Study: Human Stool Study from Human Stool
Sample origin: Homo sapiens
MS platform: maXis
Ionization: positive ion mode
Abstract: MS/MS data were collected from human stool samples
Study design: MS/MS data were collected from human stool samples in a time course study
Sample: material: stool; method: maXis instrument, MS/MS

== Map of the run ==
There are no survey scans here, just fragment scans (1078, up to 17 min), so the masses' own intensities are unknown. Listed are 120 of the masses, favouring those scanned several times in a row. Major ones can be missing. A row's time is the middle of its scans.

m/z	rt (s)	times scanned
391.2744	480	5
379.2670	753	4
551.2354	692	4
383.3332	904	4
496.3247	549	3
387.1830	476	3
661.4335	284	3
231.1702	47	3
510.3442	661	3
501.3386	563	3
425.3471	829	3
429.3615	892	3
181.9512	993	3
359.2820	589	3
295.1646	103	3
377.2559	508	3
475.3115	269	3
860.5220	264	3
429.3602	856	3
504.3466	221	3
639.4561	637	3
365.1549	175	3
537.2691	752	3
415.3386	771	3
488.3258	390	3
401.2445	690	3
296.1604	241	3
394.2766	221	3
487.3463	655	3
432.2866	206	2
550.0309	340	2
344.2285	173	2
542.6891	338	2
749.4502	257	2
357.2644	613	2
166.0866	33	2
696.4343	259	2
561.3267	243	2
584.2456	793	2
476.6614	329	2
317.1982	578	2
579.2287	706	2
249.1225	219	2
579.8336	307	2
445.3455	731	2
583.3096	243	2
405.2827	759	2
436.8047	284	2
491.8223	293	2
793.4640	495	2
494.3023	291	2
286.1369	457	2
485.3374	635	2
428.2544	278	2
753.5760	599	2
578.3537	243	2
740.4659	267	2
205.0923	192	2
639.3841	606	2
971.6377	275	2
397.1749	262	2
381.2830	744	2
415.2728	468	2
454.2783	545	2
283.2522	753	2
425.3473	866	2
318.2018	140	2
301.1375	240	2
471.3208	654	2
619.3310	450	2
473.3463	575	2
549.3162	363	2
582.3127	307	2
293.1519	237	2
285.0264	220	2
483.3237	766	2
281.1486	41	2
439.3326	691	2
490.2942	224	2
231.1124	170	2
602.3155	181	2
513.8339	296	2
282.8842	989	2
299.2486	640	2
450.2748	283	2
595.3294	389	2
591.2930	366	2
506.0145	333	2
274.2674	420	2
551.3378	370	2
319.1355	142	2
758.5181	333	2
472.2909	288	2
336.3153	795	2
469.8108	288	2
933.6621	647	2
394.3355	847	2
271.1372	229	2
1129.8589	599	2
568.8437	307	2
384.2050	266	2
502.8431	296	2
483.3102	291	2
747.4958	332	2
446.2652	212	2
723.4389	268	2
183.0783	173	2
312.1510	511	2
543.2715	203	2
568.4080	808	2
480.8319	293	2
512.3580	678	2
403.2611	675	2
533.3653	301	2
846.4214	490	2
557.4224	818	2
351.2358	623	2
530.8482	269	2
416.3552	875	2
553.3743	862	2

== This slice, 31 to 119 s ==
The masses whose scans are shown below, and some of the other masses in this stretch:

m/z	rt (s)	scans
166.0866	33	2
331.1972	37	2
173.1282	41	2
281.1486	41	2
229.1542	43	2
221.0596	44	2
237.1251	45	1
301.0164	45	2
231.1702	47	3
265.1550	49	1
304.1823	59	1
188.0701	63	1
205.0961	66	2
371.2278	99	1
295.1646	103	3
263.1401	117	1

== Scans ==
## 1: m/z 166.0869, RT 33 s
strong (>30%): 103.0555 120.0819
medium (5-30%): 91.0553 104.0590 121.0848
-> [M+H]+, C9H11NO2, c1(CC(N)C(=O)O)ccccc1, Phenylalanine [level 2]. Compound class: Organic acids and derivatives > Carboxylic acids and derivatives.
Annotated peaks:
- 91.0553: C7H7+ benzyl/tropylium
- 103.0555: C8H7+ (loss of CH5NO2)
- 120.0819: C8H10N+ phenylalanine immonium

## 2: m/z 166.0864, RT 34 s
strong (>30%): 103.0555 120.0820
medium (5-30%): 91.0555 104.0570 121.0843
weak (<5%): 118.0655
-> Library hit: Phenylalanine; C9H11NO2; [M+H]+; NC(Cc1ccccc1)C(=O)O. Class: Organic acids and derivatives / Carboxylic acids and derivatives.
Annotated peaks:
- 91.0555: C7H7+ benzyl/tropylium
- 103.0555: C8H7+ (loss of CH5NO2)
- 118.0655: C8H8N+ (loss of CH4O2)
- 120.0820: C8H10N+ phenylalanine immonium

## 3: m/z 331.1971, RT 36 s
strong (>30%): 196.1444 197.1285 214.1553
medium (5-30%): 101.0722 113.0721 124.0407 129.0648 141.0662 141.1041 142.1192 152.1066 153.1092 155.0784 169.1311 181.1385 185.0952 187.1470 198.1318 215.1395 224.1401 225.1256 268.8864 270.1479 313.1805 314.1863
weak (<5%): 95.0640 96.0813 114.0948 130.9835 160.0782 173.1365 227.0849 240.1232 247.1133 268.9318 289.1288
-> Likely formula C14H26N4O5 ([M+H]+, ion C14H27N4O5+).
Ranked candidates for C14H26N4O5 [M+H]+:
- Gln-Leu-Ala, CC(C)CC(NC(=O)C(N)CCC(N)=O)C(=O)NC(C)C(=O)O (45%)
- Gln-Ile-Ala, CCC(C)C(NC(=O)C(N)CCC(N)=O)C(=O)NC(C)C(=O)O (11%)
- something else (44%)
Annotated peaks:
- 96.0813: C6H10N+
- 101.0722: C4H9N2O+
- 113.0721: C5H9N2O+
- 124.0407: C6H6NO2+
- 129.0648: C5H9N2O2+
- 141.0662: C6H9N2O2+
- 141.1041: C7H13N2O+
- 152.1066: C9H14NO+
- 196.1444: C10H18N3O+
- 197.1285: C10H17N2O2+
- 214.1553: C10H20N3O2+
- 215.1395: C10H19N2O3+
- 224.1401: C11H18N3O2+
- 225.1256: C11H17N2O3+
- 240.1232: C12H18NO4+ (loss of C2H9N3O)
- 270.1479: C12H20N3O4+ (loss of C2H7NO)

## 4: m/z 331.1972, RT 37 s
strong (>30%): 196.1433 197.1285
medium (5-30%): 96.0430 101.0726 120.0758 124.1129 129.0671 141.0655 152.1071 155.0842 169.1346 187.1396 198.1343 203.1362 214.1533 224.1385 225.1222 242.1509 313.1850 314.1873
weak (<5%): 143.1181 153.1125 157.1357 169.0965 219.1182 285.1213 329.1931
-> Likely formula C14H26N4O5 ([M+H]+, ion C14H27N4O5+).
Ranked candidates for C14H26N4O5 [M+H]+:
- Gln-Leu-Ala, CC(C)CC(NC(=O)C(N)CCC(N)=O)C(=O)NC(C)C(=O)O (45%)
- Gln-Ile-Ala, CCC(C)C(NC(=O)C(N)CCC(N)=O)C(=O)NC(C)C(=O)O (11%)
- something else (44%)
Annotated peaks:
- 101.0726: C4H9N2O+
- 120.0758: C3H10N3O2+
- 124.1129: C8H14N+
- 129.0671: C5H9N2O2+
- 141.0655: C6H9N2O2+
- 143.1181: C7H15N2O+
- 152.1071: C9H14NO+
- 155.0842: C12H11+
- 169.0965: C8H13N2O2+
- 169.1346: C9H17N2O+
- 196.1433: C10H18N3O+
- 197.1285: C10H17N2O2+
- 214.1533: C10H20N3O2+
- 224.1385: C11H18N3O2+
- 225.1222: C11H17N2O3+
- 242.1509: C11H20N3O3+ (loss of C3H7NO2)
- 313.1850: C14H25N4O4+ (loss of H2O)

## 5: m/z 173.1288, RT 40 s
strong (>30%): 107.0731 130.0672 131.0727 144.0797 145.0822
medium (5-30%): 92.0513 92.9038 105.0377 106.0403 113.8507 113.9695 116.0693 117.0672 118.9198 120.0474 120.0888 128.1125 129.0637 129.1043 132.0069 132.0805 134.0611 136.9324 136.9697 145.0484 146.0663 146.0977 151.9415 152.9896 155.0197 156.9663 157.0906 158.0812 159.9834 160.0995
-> Losses from the precursor: C4H8 to 117.0672. Fragments with one fitting formula: 116.0693 C5H10NO2+.

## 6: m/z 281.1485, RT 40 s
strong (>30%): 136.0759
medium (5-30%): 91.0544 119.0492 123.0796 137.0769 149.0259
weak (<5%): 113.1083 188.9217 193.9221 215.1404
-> Likely formula C14H20N2O4 ([M+H]+, ion C14H21N2O4+). Likely class: Carboxylic acids and derivatives.
Annotated peaks:
- 91.0544: C7H7+
- 113.1083: C6H13N2+
- 119.0492: C8H7O+
- 123.0796: C8H11O+
- 136.0759: C8H10NO+
- 215.1404: C10H19N2O3+ (loss of C4H2O)

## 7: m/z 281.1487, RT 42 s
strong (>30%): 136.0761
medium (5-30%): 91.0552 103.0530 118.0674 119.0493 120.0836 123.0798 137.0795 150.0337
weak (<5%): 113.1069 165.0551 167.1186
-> Tentatively Tyrosyl-Valine, CC(C)C(NC(=O)C(N)Cc1ccc(O)cc1)C(=O)O or a related isomer (C14H20N2O4, [M+H]+). Likely class: Carboxylic acids and derivatives.
Annotated peaks:
- 91.0552: C7H7+
- 103.0530: C8H7+
- 113.1069: C6H13N2+
- 119.0493: C8H7O+
- 123.0798: C8H11O+
- 136.0761: C8H10NO+
- 165.0551: C9H9O3+
- 167.1186: C9H15N2O+

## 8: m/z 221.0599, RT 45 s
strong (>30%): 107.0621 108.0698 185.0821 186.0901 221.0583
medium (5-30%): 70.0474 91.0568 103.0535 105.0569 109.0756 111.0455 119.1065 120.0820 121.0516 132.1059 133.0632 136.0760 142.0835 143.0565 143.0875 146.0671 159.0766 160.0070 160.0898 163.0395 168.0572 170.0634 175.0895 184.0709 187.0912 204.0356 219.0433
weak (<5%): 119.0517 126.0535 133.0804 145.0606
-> Likely formula C10H9ClN4 ([M+H]+, ion C10H10ClN4+). This scan alone may not settle the call.
Ranked candidates for C10H9ClN4 [M+H]+:
- 4-N-(6-chloropyridazin-3-yl)benzene-1,4-diamine, Nc1ccc(Nc2ccc(Cl)nn2)cc1 (23%)
- 4-N-(5-chloropyrimidin-2-yl)benzene-1,4-diamine, Nc1ccc(Nc2ncc(Cl)cn2)cc1 (3%)
- Nc1ccc(Nc2nccc(Cl)n2)cc1 (in silico) (3%)
- something else (71%)
Annotated peaks:
- 103.0535: C8H7+
- 107.0621: C6H7N2+
- 120.0820: C8H10N+
- 185.0821: C10H9N4+ (loss of HCl)
- 221.0583: C10H10ClN4+ (precursor)

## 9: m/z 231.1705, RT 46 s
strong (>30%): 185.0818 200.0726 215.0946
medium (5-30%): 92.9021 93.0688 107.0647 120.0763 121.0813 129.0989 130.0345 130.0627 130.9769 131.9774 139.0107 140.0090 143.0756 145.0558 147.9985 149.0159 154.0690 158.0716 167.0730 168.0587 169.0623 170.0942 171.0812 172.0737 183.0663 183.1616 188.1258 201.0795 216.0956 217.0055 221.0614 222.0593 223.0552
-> Ion formula probably C11H23N2O3+. This scan alone may not settle the call. Some main peaks are unassigned, so the spectrum may be mixed.

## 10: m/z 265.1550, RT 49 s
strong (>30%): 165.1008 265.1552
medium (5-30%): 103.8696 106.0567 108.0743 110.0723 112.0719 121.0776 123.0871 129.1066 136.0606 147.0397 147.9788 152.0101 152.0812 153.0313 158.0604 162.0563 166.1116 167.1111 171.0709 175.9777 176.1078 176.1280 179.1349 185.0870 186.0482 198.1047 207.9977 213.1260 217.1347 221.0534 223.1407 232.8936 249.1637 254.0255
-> Likely formula C14H20N2O3 ([M+H]+, ion C14H21N2O3+). This scan alone may not settle the call.
Annotated peaks:
- 121.0776: C7H9N2+
- 153.0313: C6H5N2O3+
- 162.0563: C9H8NO2+
- 165.1008: C9H13N2O+
- 176.1078: C11H14NO+ (loss of C3H7NO2)
- 176.1280: C8H18NO3+ (loss of C6H3N)
- 213.1260: C10H17N2O3+ (loss of C4H4)
- 217.1347: C13H17N2O+ (loss of CH4O2)
- 265.1552: C14H21N2O3+ (precursor)

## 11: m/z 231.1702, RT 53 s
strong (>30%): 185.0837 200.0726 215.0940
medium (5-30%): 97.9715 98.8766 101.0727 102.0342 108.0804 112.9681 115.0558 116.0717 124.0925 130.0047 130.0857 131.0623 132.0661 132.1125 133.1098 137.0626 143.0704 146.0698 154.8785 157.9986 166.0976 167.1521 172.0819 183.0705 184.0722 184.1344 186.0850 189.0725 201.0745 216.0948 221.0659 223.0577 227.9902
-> Ion formula probably C11H23N2O3+. This scan alone may not settle the call. Some main peaks are unassigned, so the spectrum may be mixed.

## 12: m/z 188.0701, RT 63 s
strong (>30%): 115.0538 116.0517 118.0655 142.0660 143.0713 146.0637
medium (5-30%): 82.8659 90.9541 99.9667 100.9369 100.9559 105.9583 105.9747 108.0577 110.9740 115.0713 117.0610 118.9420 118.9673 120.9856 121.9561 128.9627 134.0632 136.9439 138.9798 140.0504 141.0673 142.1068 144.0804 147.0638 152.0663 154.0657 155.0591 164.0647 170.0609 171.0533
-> Ion formula C11H10NO2+; adduct and structure open. Some main peaks are unassigned, so the spectrum may be mixed.

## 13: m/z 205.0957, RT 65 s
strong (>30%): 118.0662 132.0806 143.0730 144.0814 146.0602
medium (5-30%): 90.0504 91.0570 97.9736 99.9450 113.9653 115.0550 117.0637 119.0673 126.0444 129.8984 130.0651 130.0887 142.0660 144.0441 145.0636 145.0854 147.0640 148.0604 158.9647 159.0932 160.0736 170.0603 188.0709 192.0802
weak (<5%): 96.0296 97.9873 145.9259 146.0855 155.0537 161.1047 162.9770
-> C11H12N2O2, [M+H]+: Tryptophan or an isomer (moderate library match). NC(Cc1c[nH]c2ccccc12)C(=O)O. Belongs to Organoheterocyclic compounds > Indoles and derivatives.
Annotated peaks:
- 115.0550: C9H7+ (loss of C2H6N2O2)
- 118.0662: C8H8N+ (loss of C3H5NO2)
- 130.0651: C9H8N+ (loss of C2H5NO2)
- 132.0806: C9H10N+ (loss of C2H3NO2)
- 142.0660: C10H8N+ (loss of CH5NO2)
- 144.0814: C10H10N+ (loss of CH3NO2)
- 146.0602: C9H8NO+ (loss of C2H5NO)
- 159.0932: C10H11N2+ (loss of CH2O2)
- 170.0603: C11H8NO+ (loss of H2O + NH3)
- 188.0709: C11H10NO2+ (loss of NH3)

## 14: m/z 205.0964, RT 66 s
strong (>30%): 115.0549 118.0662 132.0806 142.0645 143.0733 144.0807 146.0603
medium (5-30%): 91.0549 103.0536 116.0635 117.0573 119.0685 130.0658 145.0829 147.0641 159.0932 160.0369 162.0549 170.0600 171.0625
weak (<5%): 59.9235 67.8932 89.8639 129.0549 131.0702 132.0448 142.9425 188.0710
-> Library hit: Tryptophan; C11H12N2O2; [M+H]+; NC(Cc1c[nH]c2ccccc12)C(=O)O. Class: Organoheterocyclic compounds / Indoles and derivatives.
Annotated peaks:
- 91.0549: C7H7+
- 115.0549: C9H7+ (loss of C2H6N2O2)
- 118.0662: C8H8N+ (loss of C3H5NO2)
- 130.0658: C9H8N+ indolylmethyl (quinolinium)
- 132.0806: C9H10N+ (loss of C2H3NO2)
- 142.0645: C10H8N+ (loss of CH5NO2)
- 144.0807: C10H10N+ (loss of CH3NO2)
- 146.0603: C9H8NO+ (loss of C2H5NO)
- 159.0932: C10H11N2+ tryptophan immonium
- 170.0600: C11H8NO+ (loss of H2O + NH3)
- 188.0710: C11H10NO2+ (loss of NH3)

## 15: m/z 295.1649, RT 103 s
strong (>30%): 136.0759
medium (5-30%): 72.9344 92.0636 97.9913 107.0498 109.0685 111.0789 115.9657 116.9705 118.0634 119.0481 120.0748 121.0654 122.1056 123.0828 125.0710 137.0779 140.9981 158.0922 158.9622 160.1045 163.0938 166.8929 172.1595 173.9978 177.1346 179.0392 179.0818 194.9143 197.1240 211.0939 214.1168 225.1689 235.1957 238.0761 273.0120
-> Likely formula C15H22N2O4 ([M+H]+, ion C15H23N2O4+). Likely class: Carboxylic acids and derivatives.
Annotated peaks:
- 107.0498: C7H7O+
- 111.0789: C7H11O+
- 118.0634: C8H8N+
- 119.0481: C8H7O+
- 121.0654: C8H9O+
- 125.0710: C6H9N2O+
- 136.0759: C8H10NO+
- 179.0818: C9H11N2O2+

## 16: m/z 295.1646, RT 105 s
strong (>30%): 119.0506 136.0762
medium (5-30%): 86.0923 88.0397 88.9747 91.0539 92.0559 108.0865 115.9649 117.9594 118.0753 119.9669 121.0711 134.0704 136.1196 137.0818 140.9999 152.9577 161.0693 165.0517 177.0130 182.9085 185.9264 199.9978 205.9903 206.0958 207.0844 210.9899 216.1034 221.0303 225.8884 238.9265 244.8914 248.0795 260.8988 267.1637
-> Likely formula C15H22N2O4 ([M+H]+, ion C15H23N2O4+). Likely class: Carboxylic acids and derivatives.
Annotated peaks:
- 88.0397: C3H6NO2+
- 91.0539: C7H7+
- 119.0506: C8H7O+
- 136.0762: C8H10NO+
- 161.0693: C9H9N2O+
- 206.0958: C15H12N+
- 216.1034: C13H14NO2+

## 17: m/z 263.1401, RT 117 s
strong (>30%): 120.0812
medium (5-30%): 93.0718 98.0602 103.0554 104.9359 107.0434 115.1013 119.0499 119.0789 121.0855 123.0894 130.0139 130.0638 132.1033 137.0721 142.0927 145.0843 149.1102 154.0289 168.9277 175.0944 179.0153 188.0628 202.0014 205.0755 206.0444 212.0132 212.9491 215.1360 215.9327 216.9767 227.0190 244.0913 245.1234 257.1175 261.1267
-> Ion formula probably C14H19N2O3+. Likely class: Carboxylic acids and derivatives.
Annotated peaks:
- 93.0718: C7H9+
- 98.0602: C5H8NO+
- 103.0554: C8H7+
- 107.0434: C2H7N2O3+
- 119.0499: C8H7O+
- 120.0812: C8H10N+
- 130.0638: C9H8N+
- 132.1033: C6H14NO2+
- 137.0721: C7H9N2O+
- 145.0843: C7H13O3+

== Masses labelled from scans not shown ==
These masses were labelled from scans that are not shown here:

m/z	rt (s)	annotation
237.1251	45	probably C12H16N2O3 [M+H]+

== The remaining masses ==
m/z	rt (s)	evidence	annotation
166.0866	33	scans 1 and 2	putatively Phenylalanine, C9H11NO2 [M+H]+
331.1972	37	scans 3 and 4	probably C14H26N4O5 [M+H]+
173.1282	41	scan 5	unknown
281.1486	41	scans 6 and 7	tentatively Tyrosyl-Valine or an isomer, C14H20N2O4 [M+H]+
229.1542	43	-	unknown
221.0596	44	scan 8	probably C10H9ClN4 [M+H]+
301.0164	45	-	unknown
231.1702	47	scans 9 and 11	tentatively C11H23N2O3+ (the spectrum may be mixed)
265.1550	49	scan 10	probably C14H20N2O3 [M+H]+
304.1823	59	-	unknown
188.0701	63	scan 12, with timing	probably [M+H-NH3]+ of the molecule that gives 205.0961 (putatively Tryptophan)
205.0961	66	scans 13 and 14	putatively Tryptophan, C11H12N2O2 [M+H]+
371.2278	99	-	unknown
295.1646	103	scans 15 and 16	probably C15H22N2O4 [M+H]+
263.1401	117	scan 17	tentatively C14H19N2O3+

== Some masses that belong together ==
- At 66 s, 2 masses probably come from one molecule, putatively Tryptophan (C11H12N2O2): 205.0961 [M+H]+ and 188.0701 [M+H-NH3]+.